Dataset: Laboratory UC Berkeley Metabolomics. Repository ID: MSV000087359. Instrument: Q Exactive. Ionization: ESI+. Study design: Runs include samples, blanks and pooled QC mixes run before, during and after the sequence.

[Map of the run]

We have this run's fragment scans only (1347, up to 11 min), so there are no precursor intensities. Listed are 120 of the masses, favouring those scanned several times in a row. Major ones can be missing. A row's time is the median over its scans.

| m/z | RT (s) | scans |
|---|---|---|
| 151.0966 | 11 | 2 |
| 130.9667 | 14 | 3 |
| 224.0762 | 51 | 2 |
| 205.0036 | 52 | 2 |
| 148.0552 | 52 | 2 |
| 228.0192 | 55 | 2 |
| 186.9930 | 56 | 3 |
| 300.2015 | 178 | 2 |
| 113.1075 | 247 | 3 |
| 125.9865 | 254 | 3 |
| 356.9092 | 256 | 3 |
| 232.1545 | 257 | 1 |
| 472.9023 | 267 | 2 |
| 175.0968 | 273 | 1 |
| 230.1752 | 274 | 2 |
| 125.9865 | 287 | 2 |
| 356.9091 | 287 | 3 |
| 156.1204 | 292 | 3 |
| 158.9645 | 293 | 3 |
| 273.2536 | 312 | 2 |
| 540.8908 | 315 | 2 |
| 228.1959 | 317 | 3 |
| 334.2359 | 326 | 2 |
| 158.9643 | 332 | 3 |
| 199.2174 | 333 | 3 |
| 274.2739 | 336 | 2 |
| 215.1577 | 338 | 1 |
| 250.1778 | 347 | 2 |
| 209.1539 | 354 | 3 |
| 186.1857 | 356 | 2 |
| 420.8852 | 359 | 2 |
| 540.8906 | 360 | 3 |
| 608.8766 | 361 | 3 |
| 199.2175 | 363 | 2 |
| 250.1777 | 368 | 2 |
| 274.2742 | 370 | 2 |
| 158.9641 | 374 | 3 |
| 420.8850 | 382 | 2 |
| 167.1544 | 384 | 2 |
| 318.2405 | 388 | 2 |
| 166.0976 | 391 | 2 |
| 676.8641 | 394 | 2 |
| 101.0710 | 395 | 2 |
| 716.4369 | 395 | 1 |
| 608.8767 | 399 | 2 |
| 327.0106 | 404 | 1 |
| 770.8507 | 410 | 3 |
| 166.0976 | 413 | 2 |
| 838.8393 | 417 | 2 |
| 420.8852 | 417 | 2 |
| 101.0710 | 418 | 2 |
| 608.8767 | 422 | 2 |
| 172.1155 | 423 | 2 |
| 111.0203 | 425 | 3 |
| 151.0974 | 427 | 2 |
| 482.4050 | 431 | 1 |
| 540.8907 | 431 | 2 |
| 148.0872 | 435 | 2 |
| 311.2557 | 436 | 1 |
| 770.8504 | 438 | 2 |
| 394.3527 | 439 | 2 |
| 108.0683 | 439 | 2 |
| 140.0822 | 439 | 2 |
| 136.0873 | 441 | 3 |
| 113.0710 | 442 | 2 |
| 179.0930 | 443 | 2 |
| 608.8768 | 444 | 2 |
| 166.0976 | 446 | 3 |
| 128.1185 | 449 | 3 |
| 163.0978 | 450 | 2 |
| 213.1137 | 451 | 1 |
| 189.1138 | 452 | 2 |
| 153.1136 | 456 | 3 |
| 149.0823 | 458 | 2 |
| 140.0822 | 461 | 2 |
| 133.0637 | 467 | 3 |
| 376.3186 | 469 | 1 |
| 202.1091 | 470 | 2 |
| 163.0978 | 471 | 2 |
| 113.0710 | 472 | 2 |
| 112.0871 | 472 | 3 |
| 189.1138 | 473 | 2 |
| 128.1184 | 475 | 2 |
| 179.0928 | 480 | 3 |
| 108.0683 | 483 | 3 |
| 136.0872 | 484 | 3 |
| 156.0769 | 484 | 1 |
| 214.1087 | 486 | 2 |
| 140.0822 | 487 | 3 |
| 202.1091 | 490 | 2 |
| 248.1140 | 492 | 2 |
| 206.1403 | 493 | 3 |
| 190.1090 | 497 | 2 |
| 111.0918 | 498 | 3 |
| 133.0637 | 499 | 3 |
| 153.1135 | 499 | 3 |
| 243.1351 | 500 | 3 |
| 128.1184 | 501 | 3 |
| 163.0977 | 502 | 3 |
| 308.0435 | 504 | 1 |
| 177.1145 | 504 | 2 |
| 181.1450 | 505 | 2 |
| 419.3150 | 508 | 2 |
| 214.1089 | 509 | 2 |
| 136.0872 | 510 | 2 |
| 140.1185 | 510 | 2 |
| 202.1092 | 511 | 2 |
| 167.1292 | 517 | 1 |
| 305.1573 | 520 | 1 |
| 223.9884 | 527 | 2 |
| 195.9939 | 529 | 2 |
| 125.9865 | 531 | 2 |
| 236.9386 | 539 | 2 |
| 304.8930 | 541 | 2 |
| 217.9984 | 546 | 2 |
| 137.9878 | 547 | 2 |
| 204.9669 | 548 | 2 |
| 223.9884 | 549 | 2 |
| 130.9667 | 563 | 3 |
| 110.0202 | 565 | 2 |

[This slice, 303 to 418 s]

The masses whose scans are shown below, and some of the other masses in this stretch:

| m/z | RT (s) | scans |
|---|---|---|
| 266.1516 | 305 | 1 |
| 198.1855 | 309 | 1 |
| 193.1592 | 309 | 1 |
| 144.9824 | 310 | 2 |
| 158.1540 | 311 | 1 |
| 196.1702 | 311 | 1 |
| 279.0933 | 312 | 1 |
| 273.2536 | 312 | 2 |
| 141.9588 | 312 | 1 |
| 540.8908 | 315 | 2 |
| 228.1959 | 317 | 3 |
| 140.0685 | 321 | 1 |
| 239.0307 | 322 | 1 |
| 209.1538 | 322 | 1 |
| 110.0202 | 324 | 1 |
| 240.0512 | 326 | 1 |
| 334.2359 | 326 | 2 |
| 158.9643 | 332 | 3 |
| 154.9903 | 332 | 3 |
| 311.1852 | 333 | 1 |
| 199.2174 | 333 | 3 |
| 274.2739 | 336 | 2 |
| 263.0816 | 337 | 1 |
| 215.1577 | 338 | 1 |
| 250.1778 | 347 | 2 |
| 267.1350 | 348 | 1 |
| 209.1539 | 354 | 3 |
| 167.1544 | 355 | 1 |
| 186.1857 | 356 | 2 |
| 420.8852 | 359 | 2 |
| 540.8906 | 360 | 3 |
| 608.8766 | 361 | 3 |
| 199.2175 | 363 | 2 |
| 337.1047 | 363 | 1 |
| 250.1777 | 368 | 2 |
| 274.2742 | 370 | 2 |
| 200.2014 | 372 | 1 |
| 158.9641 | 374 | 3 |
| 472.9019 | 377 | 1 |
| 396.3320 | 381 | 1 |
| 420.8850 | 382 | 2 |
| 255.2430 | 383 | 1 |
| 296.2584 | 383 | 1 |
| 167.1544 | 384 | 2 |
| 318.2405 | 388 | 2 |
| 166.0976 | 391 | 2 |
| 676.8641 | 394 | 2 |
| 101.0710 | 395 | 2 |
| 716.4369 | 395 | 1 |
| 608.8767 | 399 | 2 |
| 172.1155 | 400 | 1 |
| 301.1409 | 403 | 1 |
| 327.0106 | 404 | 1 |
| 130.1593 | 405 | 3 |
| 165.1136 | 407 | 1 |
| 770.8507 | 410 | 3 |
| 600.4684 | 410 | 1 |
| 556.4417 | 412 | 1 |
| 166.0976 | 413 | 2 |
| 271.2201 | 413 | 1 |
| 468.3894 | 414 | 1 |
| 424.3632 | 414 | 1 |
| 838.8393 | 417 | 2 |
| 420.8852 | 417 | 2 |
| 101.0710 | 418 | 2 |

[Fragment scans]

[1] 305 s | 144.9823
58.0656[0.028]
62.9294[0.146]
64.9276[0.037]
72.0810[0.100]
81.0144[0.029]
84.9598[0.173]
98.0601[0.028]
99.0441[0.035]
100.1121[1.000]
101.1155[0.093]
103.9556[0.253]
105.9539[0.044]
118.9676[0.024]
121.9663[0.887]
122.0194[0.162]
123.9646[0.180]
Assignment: Likely inorganic or metal-containing ion.

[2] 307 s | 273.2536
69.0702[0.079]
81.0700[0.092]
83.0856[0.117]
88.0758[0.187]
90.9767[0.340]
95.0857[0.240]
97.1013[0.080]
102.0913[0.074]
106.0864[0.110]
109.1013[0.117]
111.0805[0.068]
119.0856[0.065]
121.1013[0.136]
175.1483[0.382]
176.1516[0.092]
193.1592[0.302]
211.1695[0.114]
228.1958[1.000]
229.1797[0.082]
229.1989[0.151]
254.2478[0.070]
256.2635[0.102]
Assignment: Losses from the precursor: C2H7N to 228.1958. By mass alone: 109.1013 C8H13+, 106.0864 C4H12NO2+, 102.0913 C5H12NO+, 97.1013 C7H13+, 95.0857 C7H11+, 88.0758 C4H10NO+, 83.0856 C6H11+, 81.0700 C6H9+, 69.0702 C5H9+. Formula: undetermined. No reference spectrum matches.

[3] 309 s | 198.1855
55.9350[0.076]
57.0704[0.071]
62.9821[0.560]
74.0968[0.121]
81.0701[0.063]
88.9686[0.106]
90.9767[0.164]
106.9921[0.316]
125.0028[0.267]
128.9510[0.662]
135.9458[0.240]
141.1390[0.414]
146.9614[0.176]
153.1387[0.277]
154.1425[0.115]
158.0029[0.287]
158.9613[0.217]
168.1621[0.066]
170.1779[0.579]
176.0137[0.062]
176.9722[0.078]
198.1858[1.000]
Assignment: Ion formula probably C12H24NO+. This spectrum alone may not be enough to confirm it. Some main peaks are unassigned, so the spectrum may be mixed.

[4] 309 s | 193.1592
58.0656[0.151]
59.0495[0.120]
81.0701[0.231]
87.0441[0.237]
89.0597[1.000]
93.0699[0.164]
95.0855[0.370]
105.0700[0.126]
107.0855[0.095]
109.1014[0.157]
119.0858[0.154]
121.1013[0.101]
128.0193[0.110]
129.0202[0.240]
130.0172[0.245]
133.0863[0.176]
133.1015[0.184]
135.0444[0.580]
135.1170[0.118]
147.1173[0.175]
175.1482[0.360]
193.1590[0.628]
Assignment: Composition C13H21O+; not identified further. A better scan would help confirm this.

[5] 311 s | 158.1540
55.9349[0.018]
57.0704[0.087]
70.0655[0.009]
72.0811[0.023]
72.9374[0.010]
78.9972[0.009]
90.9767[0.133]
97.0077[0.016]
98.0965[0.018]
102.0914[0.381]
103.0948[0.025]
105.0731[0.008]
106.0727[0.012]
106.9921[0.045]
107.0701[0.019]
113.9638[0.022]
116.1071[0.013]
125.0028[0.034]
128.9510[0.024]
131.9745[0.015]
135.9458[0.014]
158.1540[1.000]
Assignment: C9H20NO+; most likely C9H19NO as [M+H]+. No structure assigned.
Structure candidates for C9H19NO [M+H]+, most likely first: N-(2-methylpropyl)pentanamide, CCCCC(=O)NCC(C)C (11%); 3-methyl-N-(2-methylpropyl)butanamide, CC(C)CNC(=O)CC(C)C (8%); N,N-dibutylformamide, CCCCN(C=O)CCCC (4%); something else (77%)
Annotated peaks: 57.0704 = C4H9+ loss of C5H11NO; 72.0811 = C4H10N+ loss of C5H10O; 98.0965 = C6H12N+ loss of C3H8O; 102.0914 = C5H12NO+ loss of C4H8; 158.1540 = C9H20NO+ (precursor)

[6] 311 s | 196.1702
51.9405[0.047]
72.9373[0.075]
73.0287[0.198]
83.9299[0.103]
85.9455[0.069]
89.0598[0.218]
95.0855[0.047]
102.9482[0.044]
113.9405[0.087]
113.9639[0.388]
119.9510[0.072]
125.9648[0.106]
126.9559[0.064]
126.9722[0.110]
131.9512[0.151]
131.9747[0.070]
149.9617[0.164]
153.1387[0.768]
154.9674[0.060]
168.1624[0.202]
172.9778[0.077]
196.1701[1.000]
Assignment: Ion formula probably C12H22NO+. This spectrum alone may not be enough to confirm it. Some main peaks are unassigned, so the spectrum may be mixed.

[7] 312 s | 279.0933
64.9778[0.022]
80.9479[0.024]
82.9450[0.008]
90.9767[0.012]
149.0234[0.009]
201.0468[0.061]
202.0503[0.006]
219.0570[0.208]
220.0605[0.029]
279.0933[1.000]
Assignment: Ion formula probably C18H16OP+.

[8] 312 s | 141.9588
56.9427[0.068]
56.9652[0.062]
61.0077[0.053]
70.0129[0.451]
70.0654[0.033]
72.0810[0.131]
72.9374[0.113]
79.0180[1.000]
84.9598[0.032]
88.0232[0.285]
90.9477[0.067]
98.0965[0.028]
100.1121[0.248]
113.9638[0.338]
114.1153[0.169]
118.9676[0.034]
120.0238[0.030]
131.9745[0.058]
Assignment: Losses from the precursor: CO to 113.9638. Formula: undetermined. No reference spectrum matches.

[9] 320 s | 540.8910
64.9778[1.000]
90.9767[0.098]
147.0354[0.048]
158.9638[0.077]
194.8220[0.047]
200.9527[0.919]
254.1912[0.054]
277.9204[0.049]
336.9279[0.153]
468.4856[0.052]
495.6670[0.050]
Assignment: Likely inorganic or metal-containing ion.

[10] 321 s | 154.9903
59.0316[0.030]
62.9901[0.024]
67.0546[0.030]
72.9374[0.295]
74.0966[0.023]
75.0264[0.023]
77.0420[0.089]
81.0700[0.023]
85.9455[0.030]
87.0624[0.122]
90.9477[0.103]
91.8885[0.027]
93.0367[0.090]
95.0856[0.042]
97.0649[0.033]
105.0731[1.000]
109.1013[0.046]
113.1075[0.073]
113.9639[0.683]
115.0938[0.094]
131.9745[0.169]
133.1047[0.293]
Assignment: Probably not a sample metabolite as such: iron adduct ion, FeC4H7N2O+.

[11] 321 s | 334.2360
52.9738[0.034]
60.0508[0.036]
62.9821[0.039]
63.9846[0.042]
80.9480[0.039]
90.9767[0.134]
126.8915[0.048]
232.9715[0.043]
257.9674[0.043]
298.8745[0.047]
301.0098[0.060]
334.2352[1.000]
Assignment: Composition C18H33NNaO3+; not identified further. Another ion of the same compound would help confirm this.

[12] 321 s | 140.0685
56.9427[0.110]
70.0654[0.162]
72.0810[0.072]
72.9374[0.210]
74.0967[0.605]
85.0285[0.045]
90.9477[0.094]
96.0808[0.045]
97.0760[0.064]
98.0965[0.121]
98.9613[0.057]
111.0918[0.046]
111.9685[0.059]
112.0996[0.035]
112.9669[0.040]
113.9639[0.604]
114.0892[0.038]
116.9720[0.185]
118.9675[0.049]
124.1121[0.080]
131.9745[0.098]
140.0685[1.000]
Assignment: By mass alone: 72.0810 C4H10N+, 70.0654 C4H8N+. Formula: undetermined. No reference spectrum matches.

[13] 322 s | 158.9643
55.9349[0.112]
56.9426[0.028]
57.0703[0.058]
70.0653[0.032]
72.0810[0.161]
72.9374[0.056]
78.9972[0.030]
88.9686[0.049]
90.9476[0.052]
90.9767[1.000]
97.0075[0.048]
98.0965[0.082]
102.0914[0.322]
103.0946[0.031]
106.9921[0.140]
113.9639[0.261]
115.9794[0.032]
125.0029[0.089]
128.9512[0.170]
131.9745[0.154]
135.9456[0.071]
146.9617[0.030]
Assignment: Likely salt cluster ion. A better scan would help confirm this.

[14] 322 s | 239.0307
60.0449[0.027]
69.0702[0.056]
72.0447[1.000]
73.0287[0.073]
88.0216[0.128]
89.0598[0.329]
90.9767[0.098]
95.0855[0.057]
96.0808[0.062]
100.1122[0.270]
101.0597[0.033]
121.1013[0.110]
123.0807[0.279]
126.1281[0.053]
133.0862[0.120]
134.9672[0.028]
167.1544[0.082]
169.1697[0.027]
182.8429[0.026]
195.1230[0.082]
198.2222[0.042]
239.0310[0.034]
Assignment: Ion formula probably C10H11N2OS2+. This spectrum alone may not be enough to confirm it.
Annotated peaks: 72.0447 = C3H6NO+ loss of C7H5NS2; 88.0216 = C3H6NS+ loss of C7H5NOS; 239.0310 = C10H11N2OS2+ (precursor)

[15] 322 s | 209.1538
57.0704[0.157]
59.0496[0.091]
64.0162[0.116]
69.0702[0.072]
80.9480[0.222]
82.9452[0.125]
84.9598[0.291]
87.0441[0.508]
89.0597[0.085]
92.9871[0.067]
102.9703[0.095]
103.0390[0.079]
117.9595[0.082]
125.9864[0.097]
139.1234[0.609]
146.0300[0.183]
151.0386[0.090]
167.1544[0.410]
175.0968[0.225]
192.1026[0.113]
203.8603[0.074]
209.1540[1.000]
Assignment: Composition C13H21O2+; not identified further. A better scan would help confirm this. Some main peaks are unassigned, so the spectrum may be mixed.

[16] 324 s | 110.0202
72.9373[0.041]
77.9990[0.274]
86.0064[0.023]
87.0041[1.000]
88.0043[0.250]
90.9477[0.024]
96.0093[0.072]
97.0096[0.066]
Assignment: Likely inorganic or metal-containing ion. A better scan would help confirm this.

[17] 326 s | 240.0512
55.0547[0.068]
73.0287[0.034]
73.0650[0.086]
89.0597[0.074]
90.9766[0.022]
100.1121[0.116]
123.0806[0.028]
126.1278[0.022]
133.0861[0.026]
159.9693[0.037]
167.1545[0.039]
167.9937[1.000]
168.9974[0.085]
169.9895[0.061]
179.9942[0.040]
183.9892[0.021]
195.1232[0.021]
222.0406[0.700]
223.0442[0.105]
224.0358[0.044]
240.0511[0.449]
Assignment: C11H14NOS2+; most likely C11H13NOS2 as [M+H]+. No structure assigned. Class: Benzothiazoles.
Structure candidates for C11H13NOS2 [M+H]+, most likely first: 3-(1,3-benzothiazol-2-ylsulfanyl)butan-2-ol, CC(O)C(C)Sc1nc2ccccc2s1 (23%); 1-(1,3-benzothiazol-2-ylsulfanyl)butan-2-ol, CCC(O)CSc1nc2ccccc2s1 (16%); 4-(1,3-benzothiazol-2-ylsulfanyl)butan-2-ol, CC(O)CCSc1nc2ccccc2s1 (5%); something else (56%)
Annotated peaks: 55.0547 = C4H7+ loss of C7H7NOS2; 73.0650 = C4H9O+ loss of C7H5NS2; 167.9937 = C7H6NS2+ loss of C4H8O; 222.0406 = C11H12NS2+ loss of H2O; 240.0511 = C11H14NOS2+ (precursor)

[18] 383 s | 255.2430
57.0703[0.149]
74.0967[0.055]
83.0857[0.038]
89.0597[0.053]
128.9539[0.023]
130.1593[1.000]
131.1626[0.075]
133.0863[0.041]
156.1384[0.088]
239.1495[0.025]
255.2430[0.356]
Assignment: C15H31N2O+; most likely C15H30N2O as [M+H]+. No structure assigned. Class: Organic carbonic acids and derivatives.
Structure candidates for C15H30N2O [M+H]+, most likely first: 1,1-dibutyl-3-cyclohexylurea, CCCCN(CCCC)C(=O)NC1CCCCC1 (32%); 3-cyclohexyl-1,1-bis(2-methylpropyl)urea, CC(C)CN(CC(C)C)C(=O)NC1CCCCC1 (17%); something else (51%)
Annotated peaks: 57.0703 = C4H9+ loss of C11H22N2O; 74.0967 = C4H12N+ loss of C11H19NO; 130.1593 = C8H20N+ loss of C7H11NO; 156.1384 = C9H18NO+ loss of C6H13N; 255.2430 = C15H31N2O+ (precursor)

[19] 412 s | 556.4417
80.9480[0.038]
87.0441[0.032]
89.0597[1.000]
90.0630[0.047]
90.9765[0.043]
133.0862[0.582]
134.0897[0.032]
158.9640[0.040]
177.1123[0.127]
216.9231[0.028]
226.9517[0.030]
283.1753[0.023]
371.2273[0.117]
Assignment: Likely Octaethylene glycol monododecyl ether, CCCCCCCCCCCCOCCOCCOCCOCCOCCOCCOCCOCCO or a close isomer (C28H58O9, [M+NH4]+). Class: Organooxygen compounds.
Annotated peaks: 89.0597 = C4H9O2+; 133.0862 = C6H13O3+; 177.1123 = C8H17O4+; 371.2273 = C16H35O9+ loss of C12H27N

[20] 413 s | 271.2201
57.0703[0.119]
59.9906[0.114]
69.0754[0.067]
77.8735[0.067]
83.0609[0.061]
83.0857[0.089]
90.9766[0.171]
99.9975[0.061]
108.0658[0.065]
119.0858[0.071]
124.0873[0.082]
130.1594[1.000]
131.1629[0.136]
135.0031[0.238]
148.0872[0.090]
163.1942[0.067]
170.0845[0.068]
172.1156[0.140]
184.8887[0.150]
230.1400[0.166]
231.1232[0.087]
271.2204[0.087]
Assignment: C15H31N2S+; most likely C15H30N2S as [M+H]+. No structure assigned. Class: Thioureas.
Annotated peaks: 57.0703 = C4H9+; 59.9906 = CH2NS+; 83.0609 = C4H7N2+ loss of C11H24S; 83.0857 = C6H11+ loss of C9H20N2S; 119.0858 = C9H11+; 130.1594 = C8H20N+ loss of C7H11NS; 172.1156 = C9H18NS+ loss of C6H13N; 271.2204 = C15H31N2S+ (precursor)

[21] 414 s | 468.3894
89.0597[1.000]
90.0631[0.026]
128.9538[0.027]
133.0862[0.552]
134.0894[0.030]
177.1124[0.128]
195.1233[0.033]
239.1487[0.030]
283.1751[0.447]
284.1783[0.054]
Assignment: C24H54NO7+; most likely C24H50O7 as [M+NH4]+. No structure assigned. Class: Organooxygen compounds.
Structure candidates for C24H50O7 [M+NH4]+, most likely first: Hexaethylene glycol monododecyl ether, CCCCCCCCCCCCOCCOCCOCCOCCOCCOCCO (38%); CCCCCCCCCCC(C)OCCOCCOCCOCCOCCOCCO (in silico) (5%); something else (57%)
Annotated peaks: 283.1751 = C12H27O7+ loss of C12H27N

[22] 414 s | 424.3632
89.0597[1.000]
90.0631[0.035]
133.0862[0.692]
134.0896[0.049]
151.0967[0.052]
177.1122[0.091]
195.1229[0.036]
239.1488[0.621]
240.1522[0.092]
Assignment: Likely Laureth-5, CCCCCCCCCCCCOCCOCCOCCOCCOCCO or a close isomer (C22H46O6, [M+NH4]+). Class: Organooxygen compounds.
Structure candidates for C22H46O6 [M+NH4]+, most likely first: Laureth-5, CCCCCCCCCCCCOCCOCCOCCOCCOCCO (49%); CCCCCCCCCCC(C)OCCOCCOCCOCCOCCO (17%); CCCCCCCCCC(CC)OCCOCCOCCOCCOCCO (9%); CCCCCCCC(CCCC)OCCOCCOCCOCCOCCO (4%); something else (21%)
Annotated peaks: 151.0967 = C6H15O4+; 239.1488 = C10H23O6+ loss of C12H27N

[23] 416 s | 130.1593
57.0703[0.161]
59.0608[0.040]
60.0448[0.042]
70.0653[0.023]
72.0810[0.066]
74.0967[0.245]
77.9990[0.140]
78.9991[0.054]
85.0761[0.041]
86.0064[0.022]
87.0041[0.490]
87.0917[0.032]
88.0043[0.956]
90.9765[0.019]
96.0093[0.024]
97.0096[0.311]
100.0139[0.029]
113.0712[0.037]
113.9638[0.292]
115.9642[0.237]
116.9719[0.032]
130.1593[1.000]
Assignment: Ion formula probably C8H20N+. Possibly formed in the source. Some main peaks are unassigned, so the spectrum may be mixed.

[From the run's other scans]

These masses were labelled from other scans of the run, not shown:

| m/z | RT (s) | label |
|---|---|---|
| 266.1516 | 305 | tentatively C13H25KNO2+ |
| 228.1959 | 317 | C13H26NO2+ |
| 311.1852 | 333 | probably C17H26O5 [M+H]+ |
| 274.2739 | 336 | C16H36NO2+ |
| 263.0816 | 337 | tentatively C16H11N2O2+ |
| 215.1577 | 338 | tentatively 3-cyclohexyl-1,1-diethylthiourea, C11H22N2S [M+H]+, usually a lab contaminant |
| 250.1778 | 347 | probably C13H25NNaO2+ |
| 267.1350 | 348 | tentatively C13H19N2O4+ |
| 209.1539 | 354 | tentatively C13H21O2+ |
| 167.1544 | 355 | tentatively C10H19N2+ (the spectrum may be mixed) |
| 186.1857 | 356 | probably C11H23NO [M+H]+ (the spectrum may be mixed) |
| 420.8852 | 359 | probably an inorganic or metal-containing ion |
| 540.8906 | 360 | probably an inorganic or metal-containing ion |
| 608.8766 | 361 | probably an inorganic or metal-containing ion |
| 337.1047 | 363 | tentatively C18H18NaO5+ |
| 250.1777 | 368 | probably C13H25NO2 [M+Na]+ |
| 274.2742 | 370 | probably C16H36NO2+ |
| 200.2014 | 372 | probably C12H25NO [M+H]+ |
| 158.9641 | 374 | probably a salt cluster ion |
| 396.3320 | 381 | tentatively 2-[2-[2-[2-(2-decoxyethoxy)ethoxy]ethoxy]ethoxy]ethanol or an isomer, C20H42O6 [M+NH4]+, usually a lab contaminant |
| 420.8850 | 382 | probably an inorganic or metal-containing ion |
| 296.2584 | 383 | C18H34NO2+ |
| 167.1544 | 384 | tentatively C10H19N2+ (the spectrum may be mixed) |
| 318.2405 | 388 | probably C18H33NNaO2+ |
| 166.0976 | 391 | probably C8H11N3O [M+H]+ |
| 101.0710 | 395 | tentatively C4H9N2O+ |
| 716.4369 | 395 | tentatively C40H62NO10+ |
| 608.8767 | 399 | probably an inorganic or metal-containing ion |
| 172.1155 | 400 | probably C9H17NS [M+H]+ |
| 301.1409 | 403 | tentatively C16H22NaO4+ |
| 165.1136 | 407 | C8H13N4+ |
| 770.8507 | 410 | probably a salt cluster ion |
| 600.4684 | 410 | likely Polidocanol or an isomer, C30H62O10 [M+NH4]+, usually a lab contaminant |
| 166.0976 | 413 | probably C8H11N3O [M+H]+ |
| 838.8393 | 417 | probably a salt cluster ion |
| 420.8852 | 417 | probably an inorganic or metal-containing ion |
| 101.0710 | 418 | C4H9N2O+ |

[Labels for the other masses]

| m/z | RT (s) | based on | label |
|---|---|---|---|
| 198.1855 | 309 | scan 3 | tentatively C12H24NO+ (the spectrum may be mixed) |
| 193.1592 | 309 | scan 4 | probably C13H21O+ |
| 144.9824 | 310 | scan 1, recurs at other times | probably an inorganic or metal-containing ion (perhaps background, or a peak's tail) |
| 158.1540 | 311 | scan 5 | probably C9H19NO [M+H]+ |
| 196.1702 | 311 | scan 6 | tentatively C12H22NO+ (the spectrum may be mixed) |
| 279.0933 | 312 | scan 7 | tentatively C18H16OP+ |
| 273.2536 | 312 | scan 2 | unknown |
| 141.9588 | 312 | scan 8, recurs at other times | unknown (perhaps background, or a peak's tail) |
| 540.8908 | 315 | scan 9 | probably an inorganic or metal-containing ion |
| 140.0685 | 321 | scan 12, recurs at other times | unknown (perhaps background, or a peak's tail) |
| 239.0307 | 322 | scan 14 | tentatively C10H11N2OS2+ |
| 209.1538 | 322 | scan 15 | probably C13H21O2+ (the spectrum may be mixed) |
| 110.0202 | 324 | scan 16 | probably an inorganic or metal-containing ion |
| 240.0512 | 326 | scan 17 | probably C11H13NOS2 [M+H]+ |
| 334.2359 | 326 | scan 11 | probably C18H33NNaO3+ |
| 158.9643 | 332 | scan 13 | probably a salt cluster ion |
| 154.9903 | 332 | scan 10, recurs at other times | probably an iron adduct ion (perhaps background, or a peak's tail) |
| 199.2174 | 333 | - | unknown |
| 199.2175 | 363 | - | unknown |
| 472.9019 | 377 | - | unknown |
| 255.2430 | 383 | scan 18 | probably C15H30N2O [M+H]+ |
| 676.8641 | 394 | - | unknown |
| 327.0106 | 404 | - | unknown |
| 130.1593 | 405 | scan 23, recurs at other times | tentatively C8H20N+ (the spectrum may be mixed) (perhaps background, or a peak's tail) |
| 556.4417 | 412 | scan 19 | likely Octaethylene glycol monododecyl ether or an isomer, C28H58O9 [M+NH4]+, usually a lab contaminant |
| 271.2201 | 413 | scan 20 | probably C15H30N2S [M+H]+ |
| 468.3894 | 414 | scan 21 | probably C24H50O7 [M+NH4]+, in a PEG-type series, so probably a contaminant |
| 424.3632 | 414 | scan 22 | likely Laureth-5 or an isomer, C22H46O6 [M+NH4]+, usually a lab contaminant |